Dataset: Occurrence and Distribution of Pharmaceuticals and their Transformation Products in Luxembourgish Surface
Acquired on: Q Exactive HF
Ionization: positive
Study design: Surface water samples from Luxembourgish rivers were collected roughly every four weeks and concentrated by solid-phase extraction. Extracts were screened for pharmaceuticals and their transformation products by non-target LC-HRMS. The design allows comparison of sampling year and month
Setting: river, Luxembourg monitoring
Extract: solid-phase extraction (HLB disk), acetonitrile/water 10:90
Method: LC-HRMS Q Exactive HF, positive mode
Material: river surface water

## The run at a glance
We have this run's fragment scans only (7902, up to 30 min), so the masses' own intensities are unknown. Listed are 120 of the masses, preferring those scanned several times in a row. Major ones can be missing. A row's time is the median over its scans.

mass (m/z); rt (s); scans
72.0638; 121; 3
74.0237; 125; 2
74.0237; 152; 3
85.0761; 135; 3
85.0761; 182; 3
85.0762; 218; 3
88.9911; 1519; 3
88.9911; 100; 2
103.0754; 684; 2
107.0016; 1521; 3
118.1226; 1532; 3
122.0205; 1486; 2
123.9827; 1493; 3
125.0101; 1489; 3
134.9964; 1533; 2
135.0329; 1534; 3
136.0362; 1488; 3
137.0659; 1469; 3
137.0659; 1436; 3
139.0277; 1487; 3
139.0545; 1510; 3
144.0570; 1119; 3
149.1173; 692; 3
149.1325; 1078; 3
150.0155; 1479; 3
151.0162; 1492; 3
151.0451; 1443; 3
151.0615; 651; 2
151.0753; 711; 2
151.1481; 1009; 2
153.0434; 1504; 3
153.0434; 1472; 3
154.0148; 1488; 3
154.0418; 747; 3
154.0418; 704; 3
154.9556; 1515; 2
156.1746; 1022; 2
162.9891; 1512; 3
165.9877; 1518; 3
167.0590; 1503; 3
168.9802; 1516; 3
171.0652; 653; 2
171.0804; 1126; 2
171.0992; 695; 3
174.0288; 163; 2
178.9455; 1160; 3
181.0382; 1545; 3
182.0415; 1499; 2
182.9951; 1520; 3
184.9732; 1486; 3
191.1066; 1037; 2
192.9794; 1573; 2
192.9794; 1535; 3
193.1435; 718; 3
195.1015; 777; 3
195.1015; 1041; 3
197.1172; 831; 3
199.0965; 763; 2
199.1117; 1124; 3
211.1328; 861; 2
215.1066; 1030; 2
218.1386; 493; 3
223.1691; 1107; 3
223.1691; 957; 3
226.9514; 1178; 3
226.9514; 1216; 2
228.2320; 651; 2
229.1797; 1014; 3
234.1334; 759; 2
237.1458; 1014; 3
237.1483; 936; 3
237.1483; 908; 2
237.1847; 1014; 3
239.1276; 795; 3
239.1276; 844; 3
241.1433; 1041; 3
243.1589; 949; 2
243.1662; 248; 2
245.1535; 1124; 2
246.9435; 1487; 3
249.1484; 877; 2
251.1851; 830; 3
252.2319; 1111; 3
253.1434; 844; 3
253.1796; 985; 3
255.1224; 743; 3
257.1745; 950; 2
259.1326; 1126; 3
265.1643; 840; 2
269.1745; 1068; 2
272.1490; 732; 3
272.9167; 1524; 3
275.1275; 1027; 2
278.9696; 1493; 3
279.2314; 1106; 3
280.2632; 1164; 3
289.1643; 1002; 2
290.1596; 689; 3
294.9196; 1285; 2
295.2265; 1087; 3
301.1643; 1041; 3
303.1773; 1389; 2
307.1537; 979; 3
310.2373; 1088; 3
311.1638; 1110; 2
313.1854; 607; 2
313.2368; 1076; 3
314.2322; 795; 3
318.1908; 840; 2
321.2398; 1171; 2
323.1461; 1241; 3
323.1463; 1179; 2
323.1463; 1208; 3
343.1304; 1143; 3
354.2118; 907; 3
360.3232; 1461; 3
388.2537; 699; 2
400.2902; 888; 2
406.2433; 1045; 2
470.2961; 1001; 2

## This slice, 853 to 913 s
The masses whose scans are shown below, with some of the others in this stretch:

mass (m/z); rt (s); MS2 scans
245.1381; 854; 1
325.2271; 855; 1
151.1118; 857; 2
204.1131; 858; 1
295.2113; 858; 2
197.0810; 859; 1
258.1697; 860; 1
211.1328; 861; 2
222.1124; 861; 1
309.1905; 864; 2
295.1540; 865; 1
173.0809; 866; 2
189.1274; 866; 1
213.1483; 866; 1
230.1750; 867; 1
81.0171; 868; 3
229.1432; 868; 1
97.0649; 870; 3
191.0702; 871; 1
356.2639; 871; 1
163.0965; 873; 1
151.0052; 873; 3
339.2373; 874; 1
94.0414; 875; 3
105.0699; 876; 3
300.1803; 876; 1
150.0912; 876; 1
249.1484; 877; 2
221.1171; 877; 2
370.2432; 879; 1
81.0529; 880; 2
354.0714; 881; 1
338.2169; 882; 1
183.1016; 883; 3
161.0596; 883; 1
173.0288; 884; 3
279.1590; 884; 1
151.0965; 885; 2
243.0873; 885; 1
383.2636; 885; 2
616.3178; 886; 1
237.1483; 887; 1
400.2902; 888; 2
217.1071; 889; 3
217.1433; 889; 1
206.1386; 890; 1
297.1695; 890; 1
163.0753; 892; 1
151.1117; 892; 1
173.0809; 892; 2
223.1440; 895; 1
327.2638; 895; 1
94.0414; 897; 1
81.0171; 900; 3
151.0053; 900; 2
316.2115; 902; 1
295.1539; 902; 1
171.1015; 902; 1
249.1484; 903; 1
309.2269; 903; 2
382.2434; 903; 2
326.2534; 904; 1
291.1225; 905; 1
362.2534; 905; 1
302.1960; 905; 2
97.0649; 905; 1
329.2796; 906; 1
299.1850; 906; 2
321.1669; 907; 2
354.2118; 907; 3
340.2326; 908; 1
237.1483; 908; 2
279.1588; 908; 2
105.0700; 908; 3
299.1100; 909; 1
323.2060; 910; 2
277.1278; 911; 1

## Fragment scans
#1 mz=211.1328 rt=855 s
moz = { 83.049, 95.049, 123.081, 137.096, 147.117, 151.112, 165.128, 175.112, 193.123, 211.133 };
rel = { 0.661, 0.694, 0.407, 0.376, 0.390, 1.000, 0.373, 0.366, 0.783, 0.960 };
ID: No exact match. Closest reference: Methyl jasmonate, CCC=CCC1C(=O)CCC1CC(=O)OC ([M+H]+ 225.1485), shifted by -14.0157 (-CH2). (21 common, 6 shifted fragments) Likely C12H18O3, observed as [M+H]+. Treat the relationship as a lead only.
Fragment ions: 211.133 C12H19O3+ precursor; 193.123 C12H17O2+ (loss of H2O); 175.112 C12H15O+ (loss of 2 H2O); 165.128 C11H17O+ (loss of CH2O2); 151.112 C10H15O+ (loss of C2H4O2); 147.117 C11H15+ (loss of CH2O2 + H2O); 137.096 C9H13O+ (loss of C3H6O2); 123.081 C8H11O+ (loss of C4H8O2); 95.049 C6H7O+; 83.049 C5H7O+

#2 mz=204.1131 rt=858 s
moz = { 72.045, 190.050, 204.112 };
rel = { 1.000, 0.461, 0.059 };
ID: Ion C11H14N3O+, likely [M+H]+ of C11H13N3O; structure open.
Fragment ions: 204.112 C11H14N3O+ precursor; 72.045 C3H6NO+

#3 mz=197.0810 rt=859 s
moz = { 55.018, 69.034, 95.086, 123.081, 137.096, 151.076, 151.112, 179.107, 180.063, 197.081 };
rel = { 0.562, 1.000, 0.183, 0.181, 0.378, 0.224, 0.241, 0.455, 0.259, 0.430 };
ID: The ion is C10H13O4+.
Structure candidates for C10H12O4 [M+H]+, most likely first: Cantharidin, CC12C(=O)OC(=O)C1(C)C1CCC2O1 (23%); 2-[(E)-but-2-enoyl]oxyethenyl (E)-but-2-enoate, CC=CC(=O)OC=COC(=O)C=CC (5%); other (72%)
Fragment ions: 197.081 C10H13O4+ precursor; 151.076 C9H11O2+ (loss of CH2O2); 123.081 C8H11O+ (loss of C2H2O3); 95.086 C7H11+; 69.034 C4H5O+; 55.018 C3H3O+

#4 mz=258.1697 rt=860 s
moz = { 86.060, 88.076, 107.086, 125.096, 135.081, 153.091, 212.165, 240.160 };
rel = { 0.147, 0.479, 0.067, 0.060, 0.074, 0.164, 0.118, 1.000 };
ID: Ion C13H24NO4+, likely [M+H]+ of C13H23NO4; structure open.
Structure candidates for C13H23NO4 [M+H]+, most likely first: O=C(O)CCCCCCCC(=O)N1CCOCC1 (in silico) (20%); other (80%)
Fragment ions: 240.160 C13H22NO3+ (loss of H2O); 212.165 C12H22NO2+ (loss of CH2O2); 153.091 C9H13O2+; 135.081 C9H11O+; 125.096 C8H13O+; 107.086 C8H11+; 88.076 C4H10NO+; 86.060 C4H8NO+

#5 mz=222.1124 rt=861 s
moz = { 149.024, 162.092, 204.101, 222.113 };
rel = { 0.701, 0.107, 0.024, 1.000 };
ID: Ion C12H16NO3+, likely [M+H]+ of C12H15NO3; structure open.
Structure candidates for C12H15NO3 [M+H]+, most likely first: 4-(diethylcarbamoyl)benzoic acid, CCN(CC)C(=O)c1ccc(C(=O)O)cc1 (30%); 3-(Diethylcarbamoyl)benzoic acid, CCN(CC)C(=O)c1cccc(C(=O)O)c1 (11%); other (59%)
Fragment ions: 222.113 C12H16NO3+ precursor; 162.092 C10H12NO+ (loss of C2H4O2); 149.024 C8H5O3+ (loss of C4H11N)

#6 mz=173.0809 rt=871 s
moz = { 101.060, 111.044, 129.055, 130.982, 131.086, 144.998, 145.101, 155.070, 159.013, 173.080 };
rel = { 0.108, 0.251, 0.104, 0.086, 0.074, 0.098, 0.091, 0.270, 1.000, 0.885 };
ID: The ion is C8H13O4+. May be an in-source fragment.

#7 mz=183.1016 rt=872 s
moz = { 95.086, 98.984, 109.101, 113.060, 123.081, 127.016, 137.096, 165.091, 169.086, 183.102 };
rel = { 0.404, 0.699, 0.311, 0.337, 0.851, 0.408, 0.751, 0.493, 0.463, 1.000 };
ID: Ion C10H15O3+, likely [M+H]+ of C10H14O3; structure open.
Fragment ions: 183.102 C10H15O3+ precursor; 169.086 C9H13O3+ (loss of CH2); 165.091 C10H13O2+ (loss of H2O); 137.096 C9H13O+ (loss of CH2O2); 123.081 C8H11O+ (loss of C2H4O2); 113.060 C6H9O2+ (loss of C4H6O); 109.101 C8H13+ (loss of C2H2O3); 95.086 C7H11+ (loss of C3H4O3)

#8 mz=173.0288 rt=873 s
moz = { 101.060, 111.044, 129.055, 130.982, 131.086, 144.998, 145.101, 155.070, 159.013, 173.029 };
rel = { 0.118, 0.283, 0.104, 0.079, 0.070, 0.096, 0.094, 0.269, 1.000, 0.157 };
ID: Small ions: 111.044 C6H7O2+, 101.060 C5H9O2+.

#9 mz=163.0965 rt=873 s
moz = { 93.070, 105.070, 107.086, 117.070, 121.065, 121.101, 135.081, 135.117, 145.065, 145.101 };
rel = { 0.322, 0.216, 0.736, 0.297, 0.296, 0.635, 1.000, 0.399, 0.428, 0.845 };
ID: No annotation.

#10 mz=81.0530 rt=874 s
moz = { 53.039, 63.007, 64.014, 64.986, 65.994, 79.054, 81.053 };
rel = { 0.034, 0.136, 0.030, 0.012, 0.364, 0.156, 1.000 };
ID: Tentative composition C5H6N+. The selected precursor is its M+1 isotope peak.

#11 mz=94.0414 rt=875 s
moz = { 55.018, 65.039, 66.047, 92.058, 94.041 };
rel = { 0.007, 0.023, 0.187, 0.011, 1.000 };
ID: Precursor loses CO to 66.047. Small ions: 65.039 C5H5+.

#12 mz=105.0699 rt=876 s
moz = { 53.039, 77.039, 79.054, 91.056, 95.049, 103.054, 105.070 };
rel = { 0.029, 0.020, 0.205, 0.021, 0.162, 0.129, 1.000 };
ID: The ion is C8H9+.

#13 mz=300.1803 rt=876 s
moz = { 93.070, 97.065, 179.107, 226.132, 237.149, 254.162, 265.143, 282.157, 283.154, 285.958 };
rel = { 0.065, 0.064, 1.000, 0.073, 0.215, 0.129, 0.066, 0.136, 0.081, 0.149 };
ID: Tentative composition C15H26NO5+.
Fragment ions: 283.154 C15H23O5+ (loss of NH3); 265.143 C15H21O4+ (loss of H2O + NH3); 237.149 C14H21O3+ (loss of CH5NO2); 179.107 C11H15O2+; 97.065 C6H9O+; 93.070 C7H9+

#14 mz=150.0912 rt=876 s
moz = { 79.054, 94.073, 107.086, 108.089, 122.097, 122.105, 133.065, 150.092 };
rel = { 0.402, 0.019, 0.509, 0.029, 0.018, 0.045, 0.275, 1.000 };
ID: The ion is C9H12NO+.
Fragment ions: 150.092 C9H12NO+ precursor; 133.065 C9H9O+ (loss of NH3); 107.086 C8H11+ (loss of HNCO); 79.054 C6H7+ (loss of C3H5NO)

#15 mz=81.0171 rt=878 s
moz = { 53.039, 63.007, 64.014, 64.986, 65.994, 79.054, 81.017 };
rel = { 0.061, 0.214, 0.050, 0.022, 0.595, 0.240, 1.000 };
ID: Precursor loses H2O to 63.007.

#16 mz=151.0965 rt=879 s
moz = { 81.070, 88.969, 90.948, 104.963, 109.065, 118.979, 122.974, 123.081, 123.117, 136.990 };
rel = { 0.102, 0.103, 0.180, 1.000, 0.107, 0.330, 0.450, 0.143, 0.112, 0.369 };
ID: Ion C6H15O4+, likely [M+H]+ of C6H14O4; structure open. Some main peaks are unassigned, so the spectrum may be mixed.

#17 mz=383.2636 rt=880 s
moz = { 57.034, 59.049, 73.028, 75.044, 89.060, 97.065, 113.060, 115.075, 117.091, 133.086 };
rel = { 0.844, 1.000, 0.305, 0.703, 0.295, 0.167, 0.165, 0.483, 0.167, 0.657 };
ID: Ion C18H39O8+, likely [M+H]+ of C18H38O8; structure open.
Fragment ions: 133.086 C6H13O3+; 117.091 C6H13O2+; 115.075 C6H11O2+; 113.060 C6H9O2+; 97.065 C6H9O+; 89.060 C4H9O2+; 75.044 C3H7O2+; 73.028 C3H5O2+; 59.049 C3H7O+; 57.034 C3H5O+

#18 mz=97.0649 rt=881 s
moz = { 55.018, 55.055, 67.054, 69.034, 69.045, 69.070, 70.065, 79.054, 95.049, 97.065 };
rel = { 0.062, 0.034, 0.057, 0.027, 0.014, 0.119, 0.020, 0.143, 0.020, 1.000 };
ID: Precursor loses H2O to 79.054, CO to 69.070, CH2O to 67.054, C3H6 to 55.018. Small ions: 95.049 C6H7O+, 79.054 C6H7+, 69.070 C5H9+, 69.045 C3H5N2+, 69.034 C4H5O+, 67.054 C5H7+, 55.055 C4H7+, 55.018 C3H3O+.

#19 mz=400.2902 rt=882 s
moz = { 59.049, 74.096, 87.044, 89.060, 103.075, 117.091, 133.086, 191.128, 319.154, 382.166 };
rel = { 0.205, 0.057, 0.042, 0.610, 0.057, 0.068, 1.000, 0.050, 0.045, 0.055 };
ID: Appears at about the same time as scan 17, and together they fit one molecule, C18H38O8, as [M+H]+ there and [M+NH4]+ here. The ion is then C18H42NO8+.
Structure candidates for C18H38O8 [M+NH4]+, most likely first: CC(CO)OCC(C)OCC(C)OCC(C)OCCOCCOCCO (in silico) (6%); CCCCOCCOCCOCCOCCOCCOCCOCCO (4%); CC(O)COC(C)COC(C)COC(C)COCCOCCOCCO (in silico) (3%); other (87%)
Fragment ions: 191.128 C9H19O4+; 133.086 C6H13O3+; 117.091 C6H13O2+; 103.075 C5H11O2+; 89.060 C4H9O2+; 87.044 C4H7O2+; 59.049 C3H7O+

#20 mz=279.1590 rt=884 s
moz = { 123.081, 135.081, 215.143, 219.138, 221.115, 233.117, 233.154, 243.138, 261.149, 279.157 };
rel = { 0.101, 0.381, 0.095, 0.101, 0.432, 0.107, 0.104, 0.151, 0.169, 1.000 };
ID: Precursor loses H2O to 261.149, 2 H2O to 243.138, CH2O2 to 233.154, C2H6O to 233.117. Small ions: 135.081 C9H11O+, 123.081 C8H11O+.

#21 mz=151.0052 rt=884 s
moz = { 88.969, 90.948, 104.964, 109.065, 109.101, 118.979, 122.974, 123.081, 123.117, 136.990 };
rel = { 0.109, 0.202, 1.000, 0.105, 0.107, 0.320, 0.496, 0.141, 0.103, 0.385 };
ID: Reads as inorganic or metal-containing ion.

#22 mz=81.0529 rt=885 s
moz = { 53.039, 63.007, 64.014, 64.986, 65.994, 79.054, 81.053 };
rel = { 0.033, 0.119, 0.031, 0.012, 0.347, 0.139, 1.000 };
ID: Tentative composition C5H6N+. The selected precursor is its M+1 isotope peak.

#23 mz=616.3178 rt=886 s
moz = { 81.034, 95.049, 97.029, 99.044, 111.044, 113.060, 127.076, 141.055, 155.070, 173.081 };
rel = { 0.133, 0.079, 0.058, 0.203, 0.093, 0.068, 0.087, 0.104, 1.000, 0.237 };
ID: Ion C26H50NO15+, likely [M+NH4]+ of C26H46O15; structure open.
Fragment ions: 173.081 C8H13O4+; 155.070 C8H11O3+; 141.055 C7H9O3+; 127.076 C7H11O2+; 113.060 C6H9O2+; 111.044 C6H7O2+; 99.044 C5H7O2+; 97.029 C5H5O2+; 95.049 C6H7O+; 81.034 C5H5O+

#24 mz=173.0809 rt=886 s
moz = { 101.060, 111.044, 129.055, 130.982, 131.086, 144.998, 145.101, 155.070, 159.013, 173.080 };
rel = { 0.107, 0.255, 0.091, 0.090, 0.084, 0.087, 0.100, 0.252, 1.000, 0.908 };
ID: The ion is C8H13O4+. May be an in-source fragment.

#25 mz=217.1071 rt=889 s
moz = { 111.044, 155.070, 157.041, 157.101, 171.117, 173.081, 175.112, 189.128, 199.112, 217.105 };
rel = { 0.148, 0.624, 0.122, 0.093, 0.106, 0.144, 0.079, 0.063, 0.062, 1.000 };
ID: Tentative composition C10H17O5+. Likely class: Carboxylic acids and derivatives.
Fragment ions: 217.105 C10H17O5+ precursor; 173.081 C8H13O4+ (loss of C2H4O); 155.070 C8H11O3+ (loss of C2H6O2); 111.044 C6H7O2+

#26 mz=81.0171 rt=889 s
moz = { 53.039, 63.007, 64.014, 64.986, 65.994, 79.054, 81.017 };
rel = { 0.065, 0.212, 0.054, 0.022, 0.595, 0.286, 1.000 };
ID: Precursor loses H2O to 63.007.

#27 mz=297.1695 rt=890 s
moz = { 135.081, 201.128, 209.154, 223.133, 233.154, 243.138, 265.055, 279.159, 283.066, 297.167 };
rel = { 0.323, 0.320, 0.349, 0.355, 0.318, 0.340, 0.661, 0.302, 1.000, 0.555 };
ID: Precursor loses H2O to 279.159, 3 H2O to 243.138, CH2O2 + H2O to 233.154. Small ions: 135.081 C9H11O+.

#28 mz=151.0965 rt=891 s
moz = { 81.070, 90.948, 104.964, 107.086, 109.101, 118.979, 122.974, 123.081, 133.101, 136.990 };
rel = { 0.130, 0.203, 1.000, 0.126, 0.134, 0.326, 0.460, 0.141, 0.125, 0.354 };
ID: Ion C6H15O4+, likely [M+H]+ of C6H14O4; structure open. Some main peaks are unassigned, so the spectrum may be mixed.

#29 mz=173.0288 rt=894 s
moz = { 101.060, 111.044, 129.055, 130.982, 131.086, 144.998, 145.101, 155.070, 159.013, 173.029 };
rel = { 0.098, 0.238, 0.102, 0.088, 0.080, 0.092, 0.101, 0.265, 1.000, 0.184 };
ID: Small ions: 101.060 C5H9O2+.

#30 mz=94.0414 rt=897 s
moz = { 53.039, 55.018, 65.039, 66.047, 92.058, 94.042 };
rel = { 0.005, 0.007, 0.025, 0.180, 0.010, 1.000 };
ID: Precursor loses CO to 66.047. Small ions: 65.039 C5H5+.

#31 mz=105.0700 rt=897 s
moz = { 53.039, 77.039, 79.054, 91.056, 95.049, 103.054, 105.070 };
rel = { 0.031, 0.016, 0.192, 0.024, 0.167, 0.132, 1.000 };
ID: The ion is C8H9+.

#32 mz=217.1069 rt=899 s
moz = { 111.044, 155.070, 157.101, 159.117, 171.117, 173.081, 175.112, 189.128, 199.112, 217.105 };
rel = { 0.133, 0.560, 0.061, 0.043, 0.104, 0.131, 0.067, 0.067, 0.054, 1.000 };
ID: Candidate ion formulas, none certain: C10H17O5+ 0.76. The first would be C10H16O5 as [M+H]+. Under C10H17O5+: fragment formulas: 173.081 C8H13O4+, 155.070 C8H11O3+, 111.044 C6H7O2+.

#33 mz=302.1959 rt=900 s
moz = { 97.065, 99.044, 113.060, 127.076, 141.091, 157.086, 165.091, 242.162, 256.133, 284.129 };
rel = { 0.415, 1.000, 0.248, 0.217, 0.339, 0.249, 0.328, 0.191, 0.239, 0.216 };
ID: Tentative composition C15H28NO5+.
Fragment ions: 165.091 C10H13O2+; 157.086 C8H13O3+; 141.091 C8H13O2+; 127.076 C7H11O2+; 113.060 C6H9O2+; 99.044 C5H7O2+; 97.065 C6H9O+

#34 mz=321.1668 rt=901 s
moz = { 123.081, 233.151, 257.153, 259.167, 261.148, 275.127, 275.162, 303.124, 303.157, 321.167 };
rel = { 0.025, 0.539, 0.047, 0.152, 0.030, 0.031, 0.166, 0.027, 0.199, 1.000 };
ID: Ion C16H26NaO5+, likely [M+Na]+ of C16H26O5; structure open.
Structure candidates for C16H26O5 [M+Na]+, most likely first: CC1CCC2(C)C(C)C(O)OC3OC4(C)CCC1C32OO4 (13%); CC1CCC2C(C)C(O)OC3OC4(C)CCC1C32COO4 (7%); CC1CCC2C(C)C(O)OC3OC4(C)CCCC1C32OO4 (3%); other (77%)
Fragment ions: 321.167 C16H26NaO5+ precursor; 303.157 C16H24NaO4+ (loss of H2O); 275.162 C15H24NaO3+ (loss of CH2O2); 275.127 C14H20NaO4+ (loss of C2H6O); 261.148 C16H21O3+; 259.167 C15H24NaO2+ (loss of CH2O3); 233.151 C13H22NaO2+ (loss of C3H4O3); 123.081 C8H11O+

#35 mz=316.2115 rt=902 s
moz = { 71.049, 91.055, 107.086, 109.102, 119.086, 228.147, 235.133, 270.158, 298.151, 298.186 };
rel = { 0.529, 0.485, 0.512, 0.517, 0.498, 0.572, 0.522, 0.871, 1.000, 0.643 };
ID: Comes out with scan 34, and the two masses fit one molecule, C16H26O5, as [M+Na]+ there and [M+NH4]+ here. That would make the ion C16H30NO5+.

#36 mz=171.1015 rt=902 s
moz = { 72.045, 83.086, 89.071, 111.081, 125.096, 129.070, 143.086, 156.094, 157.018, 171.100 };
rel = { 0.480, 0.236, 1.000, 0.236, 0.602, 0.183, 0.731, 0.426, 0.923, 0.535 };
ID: The ion is C9H15O3+. This ion alone may not settle the call.

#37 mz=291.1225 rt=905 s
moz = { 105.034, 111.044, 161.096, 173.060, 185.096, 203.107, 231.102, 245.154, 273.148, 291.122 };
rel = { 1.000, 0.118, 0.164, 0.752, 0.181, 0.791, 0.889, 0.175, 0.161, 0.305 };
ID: Ion C16H19O5+, likely [M+H]+ of C16H18O5; structure open.
Fragment ions: 291.122 C16H19O5+ precursor; 231.102 C14H15O3+ (loss of C2H4O2); 203.107 C13H15O2+ (loss of C3H4O3); 185.096 C13H13O+; 173.060 C11H9O2+; 161.096 C11H13O+; 111.044 C6H7O2+; 105.034 C7H5O+

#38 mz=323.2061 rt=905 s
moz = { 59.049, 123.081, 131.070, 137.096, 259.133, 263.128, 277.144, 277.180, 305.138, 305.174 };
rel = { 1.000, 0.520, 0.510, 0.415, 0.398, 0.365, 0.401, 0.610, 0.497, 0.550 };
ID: Ion C15H31O7+, likely [M+H]+ of C15H30O7; structure open. Likely class: Organooxygen compounds. A better scan would help confirm this.
Structure candidates for C15H30O7 [M+H]+, most likely first: CC(O)COC(C)COC(C)COC(C)COC(C)C(=O)O (in silico) (15%); CC(O)COC(C)COC(C)COC(C)COCCC(=O)O (3%); other (82%)
Fragment ions: 137.096 C9H13O+; 131.070 C6H11O3+; 123.081 C8H11O+; 59.049 C3H7O+

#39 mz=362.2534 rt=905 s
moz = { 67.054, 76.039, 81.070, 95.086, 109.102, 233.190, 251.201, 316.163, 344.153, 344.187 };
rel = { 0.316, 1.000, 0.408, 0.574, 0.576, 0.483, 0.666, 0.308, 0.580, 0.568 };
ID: Ion C18H36NO6+, likely [M+H]+ of C18H35NO6; structure open. Likely class: Carboxylic acids and derivatives. A better scan would help confirm this.
Structure candidates for C18H35NO6 [M+H]+, most likely first: O=C(O)CNC(=O)CCCCCCCC(O)C(O)CCCCCCO (in silico) (15%); other (85%)
Fragment ions: 251.201 C16H27O2+; 233.190 C16H25O+; 109.102 C8H13+; 95.086 C7H11+; 81.070 C6H9+; 76.039 C2H6NO2+; 67.054 C5H7+

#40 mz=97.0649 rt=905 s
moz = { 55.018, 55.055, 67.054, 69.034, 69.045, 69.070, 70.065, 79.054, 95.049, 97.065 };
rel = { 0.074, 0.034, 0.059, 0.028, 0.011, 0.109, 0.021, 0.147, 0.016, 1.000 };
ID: Precursor loses H2O to 79.054, CO to 69.070, CH2O to 67.054, C3H6 to 55.018. Small ions: 95.049 C6H7O+, 79.054 C6H7+, 69.070 C5H9+, 69.045 C3H5N2+, 69.034 C4H5O+, 67.054 C5H7+, 55.055 C4H7+, 55.018 C3H3O+.

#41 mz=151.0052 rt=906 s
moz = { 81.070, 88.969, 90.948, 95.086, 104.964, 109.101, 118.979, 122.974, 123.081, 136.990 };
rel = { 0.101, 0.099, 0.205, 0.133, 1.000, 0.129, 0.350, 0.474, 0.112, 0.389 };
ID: Reads as inorganic or metal-containing ion.

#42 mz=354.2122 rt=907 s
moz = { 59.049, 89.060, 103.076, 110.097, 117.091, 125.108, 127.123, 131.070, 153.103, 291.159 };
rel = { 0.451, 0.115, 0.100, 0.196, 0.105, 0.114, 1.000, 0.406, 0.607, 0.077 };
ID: Tentative composition C15H32NO8+. This spectrum alone may not be enough to confirm it. Some main peaks are unassigned, so the spectrum may be mixed.

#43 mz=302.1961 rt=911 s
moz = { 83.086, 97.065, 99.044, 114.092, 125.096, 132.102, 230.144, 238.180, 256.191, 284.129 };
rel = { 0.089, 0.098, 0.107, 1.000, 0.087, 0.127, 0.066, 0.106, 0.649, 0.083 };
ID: Ion C15H28NO5+, likely [M+H]+ of C15H27NO5; structure open.
Structure candidates for C15H27NO5 [M+H]+, most likely first: O=C(O)CCCCCCCC(=O)NCCCCCC(=O)O (in silico) (8%); 9-[[(1S)-1-carboxy-3-methylbutyl]amino]-9-oxononanoic acid, CC(C)CC(NC(=O)CCCCCCCC(=O)O)C(=O)O (in silico) (3%); CC(CCCCCC(=O)NCCCCCC(=O)O)C(=O)O (in silico) (3%); other (86%)
Fragment ions: 256.191 C14H26NO3+ (loss of CH2O2); 238.180 C14H24NO2+ (loss of CH2O2 + H2O); 132.102 C6H14NO2+; 125.096 C8H13O+; 114.092 C6H12NO+; 99.044 C5H7O2+; 97.065 C6H9O+; 83.086 C6H11+

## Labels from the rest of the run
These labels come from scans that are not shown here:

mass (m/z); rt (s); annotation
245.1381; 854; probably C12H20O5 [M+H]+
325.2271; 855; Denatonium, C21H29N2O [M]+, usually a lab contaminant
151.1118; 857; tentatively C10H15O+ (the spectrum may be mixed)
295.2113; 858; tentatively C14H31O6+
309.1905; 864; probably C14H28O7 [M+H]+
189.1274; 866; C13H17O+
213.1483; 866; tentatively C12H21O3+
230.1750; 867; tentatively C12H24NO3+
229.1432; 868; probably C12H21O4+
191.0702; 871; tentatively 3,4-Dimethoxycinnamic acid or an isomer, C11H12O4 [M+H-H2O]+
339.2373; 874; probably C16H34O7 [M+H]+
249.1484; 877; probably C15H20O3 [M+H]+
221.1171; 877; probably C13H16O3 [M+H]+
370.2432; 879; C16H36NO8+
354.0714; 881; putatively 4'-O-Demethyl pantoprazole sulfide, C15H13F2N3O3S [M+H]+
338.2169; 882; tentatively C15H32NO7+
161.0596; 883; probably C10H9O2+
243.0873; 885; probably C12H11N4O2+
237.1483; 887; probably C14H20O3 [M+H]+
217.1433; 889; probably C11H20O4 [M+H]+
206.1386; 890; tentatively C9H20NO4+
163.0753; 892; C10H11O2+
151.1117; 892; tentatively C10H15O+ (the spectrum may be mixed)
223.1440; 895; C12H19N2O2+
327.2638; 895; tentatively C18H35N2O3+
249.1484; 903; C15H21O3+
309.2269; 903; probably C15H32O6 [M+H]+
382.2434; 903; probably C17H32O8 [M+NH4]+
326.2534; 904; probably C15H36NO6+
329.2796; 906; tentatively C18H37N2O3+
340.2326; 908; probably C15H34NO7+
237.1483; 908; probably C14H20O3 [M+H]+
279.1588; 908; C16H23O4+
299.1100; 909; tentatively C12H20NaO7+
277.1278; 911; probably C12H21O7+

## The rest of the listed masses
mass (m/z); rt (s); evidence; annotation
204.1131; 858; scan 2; probably C11H13N3O [M+H]+
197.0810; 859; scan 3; C10H13O4+
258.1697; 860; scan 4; probably C13H23NO4 [M+H]+
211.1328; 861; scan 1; probably C12H18O3 [M+H]+
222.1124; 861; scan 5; probably C12H15NO3 [M+H]+
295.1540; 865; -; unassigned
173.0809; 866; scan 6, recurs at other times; probably C8H13O4+ (perhaps background, or a peak's tail)
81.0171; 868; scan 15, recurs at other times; unassigned (perhaps background, or a peak's tail)
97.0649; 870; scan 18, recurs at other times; unassigned (perhaps background, or a peak's tail)
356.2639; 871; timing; probably [M+NH4]+ of the molecule that gives 339.2373 (C16H34O7)
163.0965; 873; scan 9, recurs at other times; unassigned (perhaps background, or a peak's tail)
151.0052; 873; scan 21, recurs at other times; probably an inorganic or metal-containing ion (perhaps background, or a peak's tail)
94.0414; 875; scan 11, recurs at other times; unassigned (perhaps background, or a peak's tail)
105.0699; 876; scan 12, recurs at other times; probably C8H9+ (perhaps background, or a peak's tail)
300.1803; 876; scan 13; tentatively C15H26NO5+
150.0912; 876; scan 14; C9H12NO+
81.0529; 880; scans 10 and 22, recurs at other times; perhaps an isotope peak of C5H6N+ (perhaps background, or a peak's tail)
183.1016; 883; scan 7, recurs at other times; probably C10H14O3 [M+H]+ (perhaps background, or a peak's tail)
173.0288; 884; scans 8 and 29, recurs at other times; unassigned (perhaps background, or a peak's tail)
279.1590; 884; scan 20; unassigned
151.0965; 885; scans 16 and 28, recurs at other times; probably C6H14O4 [M+H]+ (the spectrum may be mixed) (perhaps background, or a peak's tail)
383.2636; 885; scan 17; probably C18H38O8 [M+H]+
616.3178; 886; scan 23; probably C26H46O15 [M+NH4]+
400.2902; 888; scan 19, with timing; probably [M+NH4]+ of the molecule that gives 383.2636 (C18H38O8)
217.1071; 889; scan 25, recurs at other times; tentatively C10H17O5+ (perhaps background, or a peak's tail)
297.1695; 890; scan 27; unassigned
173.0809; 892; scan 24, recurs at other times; probably C8H13O4+ (perhaps background, or a peak's tail)
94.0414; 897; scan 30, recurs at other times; unassigned (perhaps background, or a peak's tail)
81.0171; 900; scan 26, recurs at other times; unassigned (perhaps background, or a peak's tail)
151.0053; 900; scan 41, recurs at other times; probably an inorganic or metal-containing ion (perhaps background, or a peak's tail)
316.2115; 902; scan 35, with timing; probably [M+NH4]+ of the molecule that gives 321.1669 (C16H26O5)
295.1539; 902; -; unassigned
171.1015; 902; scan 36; probably C9H15O3+
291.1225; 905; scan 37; probably C16H18O5 [M+H]+
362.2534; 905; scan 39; probably C18H35NO6 [M+H]+
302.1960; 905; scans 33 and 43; probably C15H27NO5 [M+H]+
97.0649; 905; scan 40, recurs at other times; unassigned (perhaps background, or a peak's tail)
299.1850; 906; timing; probably [M+H]+ of the molecule that gives 321.1669 (C16H26O5)
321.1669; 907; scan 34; probably C16H26O5 [M+Na]+
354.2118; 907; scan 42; tentatively C15H32NO8+ (the spectrum may be mixed)
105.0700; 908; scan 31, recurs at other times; probably C8H9+ (perhaps background, or a peak's tail)
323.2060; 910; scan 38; probably C15H30O7 [M+H]+

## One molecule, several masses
- At 874 s, 2 masses probably come from one molecule, C16H34O7: 339.2373 [M+H]+ and 356.2639 [M+NH4]+.
- At 885 s, 2 masses probably come from one molecule, C18H38O8: 383.2636 [M+H]+ and 400.2902 [M+NH4]+.
- At 907 s, 3 masses probably come from one molecule, C16H26O5: 321.1669 [M+Na]+, 299.1850 [M+H]+ and 316.2115 [M+NH4]+.